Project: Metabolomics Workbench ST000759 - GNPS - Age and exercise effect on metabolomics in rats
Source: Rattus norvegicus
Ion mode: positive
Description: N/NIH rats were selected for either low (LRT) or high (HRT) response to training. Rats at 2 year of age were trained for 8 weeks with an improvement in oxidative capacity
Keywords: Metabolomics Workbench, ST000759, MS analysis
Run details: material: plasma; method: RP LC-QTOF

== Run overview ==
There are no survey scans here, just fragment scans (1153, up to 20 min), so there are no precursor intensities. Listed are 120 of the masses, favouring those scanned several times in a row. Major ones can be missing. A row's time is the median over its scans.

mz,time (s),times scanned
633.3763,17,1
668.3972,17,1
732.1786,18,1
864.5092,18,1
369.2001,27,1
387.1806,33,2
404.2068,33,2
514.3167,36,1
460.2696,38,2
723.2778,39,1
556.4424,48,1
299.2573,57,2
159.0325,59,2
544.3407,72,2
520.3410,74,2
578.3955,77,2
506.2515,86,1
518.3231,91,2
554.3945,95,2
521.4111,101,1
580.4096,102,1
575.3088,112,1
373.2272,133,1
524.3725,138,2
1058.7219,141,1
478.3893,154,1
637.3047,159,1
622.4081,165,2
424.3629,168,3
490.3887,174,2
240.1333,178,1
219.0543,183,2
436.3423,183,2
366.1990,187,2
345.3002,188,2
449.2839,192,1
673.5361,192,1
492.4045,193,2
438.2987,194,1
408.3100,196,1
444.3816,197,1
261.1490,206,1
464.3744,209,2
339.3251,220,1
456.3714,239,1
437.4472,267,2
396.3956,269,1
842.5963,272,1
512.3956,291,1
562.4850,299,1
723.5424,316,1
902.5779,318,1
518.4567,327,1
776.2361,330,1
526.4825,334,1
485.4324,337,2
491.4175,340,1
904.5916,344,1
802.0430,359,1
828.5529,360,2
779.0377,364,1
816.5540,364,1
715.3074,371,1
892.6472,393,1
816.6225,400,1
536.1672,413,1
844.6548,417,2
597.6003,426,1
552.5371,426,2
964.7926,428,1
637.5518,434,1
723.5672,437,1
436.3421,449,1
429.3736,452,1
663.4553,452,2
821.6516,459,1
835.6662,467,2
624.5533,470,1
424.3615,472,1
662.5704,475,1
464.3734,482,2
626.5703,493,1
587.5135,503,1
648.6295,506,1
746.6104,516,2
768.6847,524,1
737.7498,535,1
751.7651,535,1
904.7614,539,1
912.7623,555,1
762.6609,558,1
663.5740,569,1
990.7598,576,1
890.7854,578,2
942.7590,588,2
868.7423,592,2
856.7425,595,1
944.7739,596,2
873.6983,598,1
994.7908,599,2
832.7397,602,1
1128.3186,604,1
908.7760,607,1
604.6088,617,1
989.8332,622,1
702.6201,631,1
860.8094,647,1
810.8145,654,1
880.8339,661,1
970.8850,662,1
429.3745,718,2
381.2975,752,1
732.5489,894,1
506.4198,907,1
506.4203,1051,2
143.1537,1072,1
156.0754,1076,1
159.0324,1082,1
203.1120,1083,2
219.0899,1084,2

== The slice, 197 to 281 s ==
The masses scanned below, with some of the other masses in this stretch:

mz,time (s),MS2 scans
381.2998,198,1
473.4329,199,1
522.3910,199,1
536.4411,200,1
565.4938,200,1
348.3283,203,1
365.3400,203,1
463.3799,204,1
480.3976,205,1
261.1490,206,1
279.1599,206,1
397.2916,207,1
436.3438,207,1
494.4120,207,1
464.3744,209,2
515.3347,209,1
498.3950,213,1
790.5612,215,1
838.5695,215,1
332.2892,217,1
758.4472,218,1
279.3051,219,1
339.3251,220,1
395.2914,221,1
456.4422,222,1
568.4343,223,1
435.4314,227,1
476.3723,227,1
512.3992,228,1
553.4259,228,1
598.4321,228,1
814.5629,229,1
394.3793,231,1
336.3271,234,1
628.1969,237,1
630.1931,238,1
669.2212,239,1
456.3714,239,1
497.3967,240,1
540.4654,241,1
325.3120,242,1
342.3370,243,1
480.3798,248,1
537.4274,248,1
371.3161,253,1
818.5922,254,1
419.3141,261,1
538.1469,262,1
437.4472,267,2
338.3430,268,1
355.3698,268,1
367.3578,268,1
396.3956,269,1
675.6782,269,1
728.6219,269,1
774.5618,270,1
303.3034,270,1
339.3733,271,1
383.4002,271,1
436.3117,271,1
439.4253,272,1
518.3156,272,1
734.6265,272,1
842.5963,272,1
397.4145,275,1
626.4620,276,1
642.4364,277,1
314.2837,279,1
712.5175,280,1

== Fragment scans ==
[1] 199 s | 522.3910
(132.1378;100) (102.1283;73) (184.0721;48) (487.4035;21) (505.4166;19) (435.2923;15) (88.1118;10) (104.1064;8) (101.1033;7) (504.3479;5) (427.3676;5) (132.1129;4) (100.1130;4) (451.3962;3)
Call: Tentative composition C27H57NO6P+. Likely class: Glycerophospholipids.
Fragment ions:
184.0721: C5H15NO4P+
132.1378: C7H18NO+
104.1064: C5H14NO+
102.1283: C6H16N+
100.1130: C6H14N+
88.1118: C5H14N+

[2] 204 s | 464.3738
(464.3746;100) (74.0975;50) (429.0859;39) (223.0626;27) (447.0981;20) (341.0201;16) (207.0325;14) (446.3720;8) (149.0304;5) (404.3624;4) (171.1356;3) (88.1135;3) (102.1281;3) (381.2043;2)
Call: Reads as siloxane background ion.

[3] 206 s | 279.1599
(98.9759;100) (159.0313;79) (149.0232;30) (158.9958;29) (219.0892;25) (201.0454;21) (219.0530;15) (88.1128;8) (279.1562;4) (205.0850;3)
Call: Tentative composition C16H23O4+. Possibly formed in the source. Much of the strong signal is not assigned to this ion.

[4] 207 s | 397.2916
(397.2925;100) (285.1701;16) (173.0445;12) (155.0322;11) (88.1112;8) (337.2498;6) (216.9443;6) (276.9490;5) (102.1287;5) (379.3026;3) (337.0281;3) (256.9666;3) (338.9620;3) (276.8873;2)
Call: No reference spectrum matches. No formula scored well. By mass alone: 102.1287 C6H16N+, 88.1112 C5H14N+.

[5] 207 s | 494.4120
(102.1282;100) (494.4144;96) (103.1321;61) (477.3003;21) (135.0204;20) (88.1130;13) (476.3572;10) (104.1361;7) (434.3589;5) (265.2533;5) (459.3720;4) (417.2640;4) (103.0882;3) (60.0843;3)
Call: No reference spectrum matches. No formula scored well. By mass alone: 102.1282 C6H16N+, 88.1130 C5H14N+.

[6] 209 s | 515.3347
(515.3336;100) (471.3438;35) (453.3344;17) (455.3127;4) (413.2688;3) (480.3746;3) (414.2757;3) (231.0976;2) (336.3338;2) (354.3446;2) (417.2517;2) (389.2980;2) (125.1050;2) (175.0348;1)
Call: Tentative composition C29H48NaO6+.
Fragment ions:
515.3336: C29H48NaO6+ (precursor)
471.3438: C28H48NaO4+ (loss of CO2)
455.3127: C27H44NaO4+ (loss of C2H4O2)
453.3344: C28H46NaO3+ (loss of CH2O3)
231.0976: C12H16NaO3+

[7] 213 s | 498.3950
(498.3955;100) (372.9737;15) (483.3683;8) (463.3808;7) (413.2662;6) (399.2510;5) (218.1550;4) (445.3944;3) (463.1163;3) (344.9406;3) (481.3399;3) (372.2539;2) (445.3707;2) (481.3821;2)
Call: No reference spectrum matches. No formula scored well.

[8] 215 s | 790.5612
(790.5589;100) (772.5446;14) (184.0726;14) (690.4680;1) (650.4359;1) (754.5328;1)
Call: Tentative composition C42H81NO10P+. Likely class: Glycerophospholipids.
Fragment ions:
790.5589: C42H81NO10P+ (precursor)
772.5446: C42H79NO9P+ (loss of H2O)
754.5328: C42H77NO8P+ (loss of 2 H2O)
690.4680: C36H69NO9P+
650.4359: C33H65NO9P+
184.0726: C5H15NO4P+

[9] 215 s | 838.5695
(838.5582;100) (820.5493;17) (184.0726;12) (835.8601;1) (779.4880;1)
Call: Likely formula C46H80NO10P ([M+H]+, ion C46H81NO10P+). Likely class: Glycerophospholipids.
Fragment ions:
838.5582: C46H81NO10P+ (precursor)
820.5493: C46H79NO9P+ (loss of H2O)
184.0726: C5H15NO4P+

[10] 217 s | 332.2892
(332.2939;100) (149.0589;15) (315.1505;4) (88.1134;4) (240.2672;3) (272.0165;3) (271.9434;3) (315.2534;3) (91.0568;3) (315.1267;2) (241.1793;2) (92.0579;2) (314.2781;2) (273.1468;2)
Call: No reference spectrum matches. No formula scored well. Losses from the precursor: H2O to 314.2781.

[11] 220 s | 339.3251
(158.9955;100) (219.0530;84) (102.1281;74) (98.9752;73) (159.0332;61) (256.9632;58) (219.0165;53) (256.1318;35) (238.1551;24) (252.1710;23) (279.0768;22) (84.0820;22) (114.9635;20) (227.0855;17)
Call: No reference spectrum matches. No formula scored well. By mass alone: 102.1281 C6H16N+, 84.0820 C5H10N+. Often a marker: 84.0820 (lysine or pipecolate immonium); isomers are possible.

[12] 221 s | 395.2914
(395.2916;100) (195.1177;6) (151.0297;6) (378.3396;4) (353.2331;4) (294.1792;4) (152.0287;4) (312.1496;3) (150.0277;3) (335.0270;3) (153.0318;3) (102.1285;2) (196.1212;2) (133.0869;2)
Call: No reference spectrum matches. No formula scored well. By mass alone: 102.1285 C6H16N+.

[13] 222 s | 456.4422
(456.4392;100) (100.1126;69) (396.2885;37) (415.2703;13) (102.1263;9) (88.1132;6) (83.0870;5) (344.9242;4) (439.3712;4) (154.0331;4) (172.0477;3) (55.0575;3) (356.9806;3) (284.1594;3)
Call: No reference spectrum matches. No formula scored well. By mass alone: 102.1263 C6H16N+, 100.1126 C6H14N+, 88.1132 C5H14N+.

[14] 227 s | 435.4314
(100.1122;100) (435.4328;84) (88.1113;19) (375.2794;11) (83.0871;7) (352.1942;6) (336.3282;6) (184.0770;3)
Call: Tentative composition C28H55N2O+. This scan alone may not settle the call.
Fragment ions:
435.4328: C28H55N2O+ (precursor)
336.3282: C22H42NO+ (loss of C6H13N)
100.1122: C6H14N+
88.1113: C5H14N+

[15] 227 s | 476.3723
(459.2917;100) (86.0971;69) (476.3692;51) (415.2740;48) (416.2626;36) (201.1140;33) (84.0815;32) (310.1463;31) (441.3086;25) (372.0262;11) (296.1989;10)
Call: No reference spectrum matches. No formula scored well. By mass alone: 86.0971 C5H12N+, 84.0815 C5H10N+. Often a marker: 86.0971 (leucine or isoleucine immonium), 84.0815 (lysine or pipecolate immonium); isomers are possible.

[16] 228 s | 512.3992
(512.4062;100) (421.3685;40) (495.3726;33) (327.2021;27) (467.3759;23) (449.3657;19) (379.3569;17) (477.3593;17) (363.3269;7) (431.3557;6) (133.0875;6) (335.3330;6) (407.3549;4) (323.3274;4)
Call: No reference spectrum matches. No formula scored well. Losses from the precursor: NH3 to 495.3726, H2O + NH3 to 477.3593, CH3NO to 467.3759.

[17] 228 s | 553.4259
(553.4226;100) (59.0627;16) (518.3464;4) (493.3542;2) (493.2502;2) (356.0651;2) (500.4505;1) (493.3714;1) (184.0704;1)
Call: Tentative composition C31H57N2O6+. Another ion of the same compound would help confirm this.

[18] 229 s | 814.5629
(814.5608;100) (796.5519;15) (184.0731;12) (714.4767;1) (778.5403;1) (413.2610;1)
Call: Tentative composition C44H81NO10P+. Likely class: Glycerophospholipids.
Fragment ions:
814.5608: C44H81NO10P+ (precursor)
796.5519: C44H79NO9P+ (loss of H2O)
778.5403: C44H77NO8P+ (loss of 2 H2O)
184.0731: C5H15NO4P+

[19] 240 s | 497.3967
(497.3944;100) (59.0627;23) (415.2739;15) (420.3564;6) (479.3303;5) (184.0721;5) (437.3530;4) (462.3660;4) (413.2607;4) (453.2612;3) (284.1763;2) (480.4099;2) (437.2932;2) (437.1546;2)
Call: Ion formula C28H53N2O5+; adduct and structure open. Another ion of the same compound would help confirm this.

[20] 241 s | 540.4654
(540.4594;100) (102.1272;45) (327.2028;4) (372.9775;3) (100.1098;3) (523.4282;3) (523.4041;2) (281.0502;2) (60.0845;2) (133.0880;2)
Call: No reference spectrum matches. Ranked ion formulas (unconfirmed): C32H62NO5+ 0.18. By mass alone: 102.1272 C6H16N+.

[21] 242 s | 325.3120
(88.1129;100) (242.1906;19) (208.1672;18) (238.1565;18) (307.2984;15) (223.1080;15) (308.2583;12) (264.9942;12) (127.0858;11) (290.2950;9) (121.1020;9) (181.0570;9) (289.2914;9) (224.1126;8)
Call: Tentative composition C21H41O2+. This scan alone may not settle the call.

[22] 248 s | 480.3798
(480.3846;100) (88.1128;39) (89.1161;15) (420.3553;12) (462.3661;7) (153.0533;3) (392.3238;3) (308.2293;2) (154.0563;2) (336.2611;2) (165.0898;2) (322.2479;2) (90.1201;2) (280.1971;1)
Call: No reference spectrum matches. No formula scored well. Losses from the precursor: H2O to 462.3661, C2H4O2 to 420.3553. By mass alone: 88.1128 C5H14N+.

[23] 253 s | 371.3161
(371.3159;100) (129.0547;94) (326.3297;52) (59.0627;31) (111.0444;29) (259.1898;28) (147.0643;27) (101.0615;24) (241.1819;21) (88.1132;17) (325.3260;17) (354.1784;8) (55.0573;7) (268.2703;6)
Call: Likely formula C22H42O4 ([M+H]+, ion C22H43O4+). Likely class: Fatty Acyls. This scan alone may not settle the call.
Fragment ions:
371.3159: C22H43O4+ (precursor)
259.1898: C14H27O4+
147.0643: C6H11O4+
129.0547: C6H9O3+
111.0444: C6H7O2+

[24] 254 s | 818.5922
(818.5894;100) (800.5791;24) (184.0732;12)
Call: Likely formula C44H84NO10P ([M+H]+, ion C44H85NO10P+). Likely class: Glycerophospholipids.
Fragment ions:
818.5894: C44H85NO10P+ (precursor)
800.5791: C44H83NO9P+ (loss of H2O)
184.0732: C5H15NO4P+

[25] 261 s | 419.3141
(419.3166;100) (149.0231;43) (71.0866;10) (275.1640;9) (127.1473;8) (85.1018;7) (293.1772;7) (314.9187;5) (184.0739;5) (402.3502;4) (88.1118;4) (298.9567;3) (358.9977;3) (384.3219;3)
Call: Likely Diisononyl phthalate, CC(C)CCCCCCOC(=O)c1ccccc1C(=O)OCCCCCCC(C)C or a close isomer (C26H42O4, [M+H]+). Likely class: Benzene and substituted derivatives. This scan alone may not settle the call.
Fragment ions:
419.3166: C26H43O4+ (precursor)
275.1640: C17H23O3+
149.0231: C8H5O3+
127.1473: C9H19+
85.1018: C6H13+
71.0866: C5H11+

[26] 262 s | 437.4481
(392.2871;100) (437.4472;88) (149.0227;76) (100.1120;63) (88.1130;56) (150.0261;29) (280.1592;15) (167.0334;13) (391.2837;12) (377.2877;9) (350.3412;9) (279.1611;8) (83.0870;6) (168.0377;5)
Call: Ion formula C28H57N2O+; adduct and structure open. This scan alone may not settle the call.

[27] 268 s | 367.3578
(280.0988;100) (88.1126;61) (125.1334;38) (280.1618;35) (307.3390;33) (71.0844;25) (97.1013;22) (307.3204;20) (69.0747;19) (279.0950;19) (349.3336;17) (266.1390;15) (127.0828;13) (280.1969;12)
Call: Tentative composition C24H47O2+.

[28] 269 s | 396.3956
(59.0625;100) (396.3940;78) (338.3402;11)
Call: Tentative composition C24H50N3O+. Another ion of the same compound would help confirm this. Much of the strong signal is not assigned to this ion.

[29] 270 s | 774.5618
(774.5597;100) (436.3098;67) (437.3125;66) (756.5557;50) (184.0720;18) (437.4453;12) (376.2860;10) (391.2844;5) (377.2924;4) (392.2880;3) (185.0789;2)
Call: Tentatively the lipid PC 34:2;O (C42H80NO9P, [M+H]+). This scan alone may not settle the call.
Fragment ions:
774.5597: C42H81NO9P+ (precursor)
756.5557: C42H79NO8P+ (loss of H2O)
391.2844: C24H39O4+
376.2860: C23H38NO3+
184.0720: C5H15NO4P+

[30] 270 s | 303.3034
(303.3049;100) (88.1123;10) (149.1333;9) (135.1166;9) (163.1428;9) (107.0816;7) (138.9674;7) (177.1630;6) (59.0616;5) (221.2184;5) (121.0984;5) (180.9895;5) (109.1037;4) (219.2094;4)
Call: Ion formula C22H39+; adduct and structure open. Possibly formed in the source.

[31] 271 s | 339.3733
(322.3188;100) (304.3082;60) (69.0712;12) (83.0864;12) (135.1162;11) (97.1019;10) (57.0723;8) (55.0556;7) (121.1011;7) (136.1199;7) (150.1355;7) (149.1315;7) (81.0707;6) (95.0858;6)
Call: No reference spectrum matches. No formula scored well. By mass alone: 121.1011 C9H13+, 97.1019 C7H13+, 95.0858 C7H11+, 83.0864 C6H11+, 81.0707 C6H9+, 69.0712 C5H9+.

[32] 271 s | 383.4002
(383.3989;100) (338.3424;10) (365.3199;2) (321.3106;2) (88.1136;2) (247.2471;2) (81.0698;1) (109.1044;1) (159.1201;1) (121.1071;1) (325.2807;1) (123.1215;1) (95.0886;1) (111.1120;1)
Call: Tentative composition C24H51N2O+. This scan alone may not settle the call.
Fragment ions:
383.3989: C24H51N2O+ (precursor)
338.3424: C22H44NO+ (loss of C2H7N)
81.0698: C6H9+

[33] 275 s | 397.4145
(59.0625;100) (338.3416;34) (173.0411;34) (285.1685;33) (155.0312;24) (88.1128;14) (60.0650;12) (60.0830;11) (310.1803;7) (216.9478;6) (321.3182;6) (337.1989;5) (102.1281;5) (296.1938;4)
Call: Tentative composition C25H53N2O+. This scan alone may not settle the call.

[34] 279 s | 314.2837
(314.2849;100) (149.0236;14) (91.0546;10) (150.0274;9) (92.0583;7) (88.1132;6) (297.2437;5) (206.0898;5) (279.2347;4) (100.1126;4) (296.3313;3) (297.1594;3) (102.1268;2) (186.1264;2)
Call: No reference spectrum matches. No formula scored well. By mass alone: 102.1268 C6H16N+, 100.1126 C6H14N+, 91.0546 C7H7+, 88.1132 C5H14N+. Often a marker: 91.0546 (benzyl or tropylium); isomers are possible.

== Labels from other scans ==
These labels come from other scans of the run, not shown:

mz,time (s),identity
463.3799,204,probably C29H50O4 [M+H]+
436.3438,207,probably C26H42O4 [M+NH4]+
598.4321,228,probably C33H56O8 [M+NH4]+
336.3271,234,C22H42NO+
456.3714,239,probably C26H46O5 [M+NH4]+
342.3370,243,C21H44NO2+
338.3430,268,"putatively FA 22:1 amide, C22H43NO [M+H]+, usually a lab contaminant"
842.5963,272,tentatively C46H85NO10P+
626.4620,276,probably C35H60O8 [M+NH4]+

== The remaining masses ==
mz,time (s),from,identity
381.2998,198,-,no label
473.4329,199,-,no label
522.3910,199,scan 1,tentatively C27H57NO6P+
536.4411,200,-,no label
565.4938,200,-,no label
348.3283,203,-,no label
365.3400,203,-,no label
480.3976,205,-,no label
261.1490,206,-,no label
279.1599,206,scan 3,tentatively C16H23O4+ (the spectrum may be mixed)
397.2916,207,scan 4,no label
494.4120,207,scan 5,no label
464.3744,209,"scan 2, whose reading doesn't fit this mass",no label
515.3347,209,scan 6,tentatively C29H48NaO6+
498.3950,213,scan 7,no label
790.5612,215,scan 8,tentatively C42H81NO10P+
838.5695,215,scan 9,probably C46H80NO10P [M+H]+
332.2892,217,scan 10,no label
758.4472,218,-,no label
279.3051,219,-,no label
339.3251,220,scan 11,no label
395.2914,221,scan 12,no label
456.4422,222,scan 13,no label
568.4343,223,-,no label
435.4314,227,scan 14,tentatively C28H55N2O+
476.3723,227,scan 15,no label
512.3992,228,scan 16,no label
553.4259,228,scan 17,tentatively C31H57N2O6+
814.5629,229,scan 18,tentatively C44H81NO10P+
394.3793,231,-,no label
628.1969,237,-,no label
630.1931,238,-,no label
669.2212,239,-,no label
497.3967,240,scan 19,probably C28H53N2O5+
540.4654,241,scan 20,no label
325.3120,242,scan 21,tentatively C21H41O2+
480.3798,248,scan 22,no label
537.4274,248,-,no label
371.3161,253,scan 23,probably C22H42O4 [M+H]+
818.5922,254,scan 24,probably C44H84NO10P [M+H]+
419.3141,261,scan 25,"likely Diisononyl phthalate or an isomer, C26H42O4 [M+H]+, usually a lab contaminant"
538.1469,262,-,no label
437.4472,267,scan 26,probably C28H57N2O+
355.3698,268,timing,"probably [M+NH4]+ of the molecule that gives 338.3430 (putatively FA 22:1 amide), usually a lab contaminant"
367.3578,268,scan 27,tentatively C24H47O2+
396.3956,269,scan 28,tentatively C24H50N3O+ (the spectrum may be mixed)
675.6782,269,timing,"probably [2M+H]+ of the molecule that gives 338.3430 (putatively FA 22:1 amide), usually a lab contaminant"
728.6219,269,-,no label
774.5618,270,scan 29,"tentatively PC 34:2;O, C42H80NO9P [M+H]+"
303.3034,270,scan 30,probably C22H39+
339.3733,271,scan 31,no label
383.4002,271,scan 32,tentatively C24H51N2O+
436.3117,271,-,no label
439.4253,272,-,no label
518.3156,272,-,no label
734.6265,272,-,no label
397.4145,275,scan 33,tentatively C25H53N2O+
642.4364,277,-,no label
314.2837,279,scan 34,no label
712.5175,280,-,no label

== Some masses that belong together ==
- At 268 s, 3 masses probably come from one molecule, putatively FA 22:1 amide (C22H43NO), usually a lab contaminant: 338.3430 [M+H]+, 355.3698 [M+NH4]+ and 675.6782 [2M+H]+.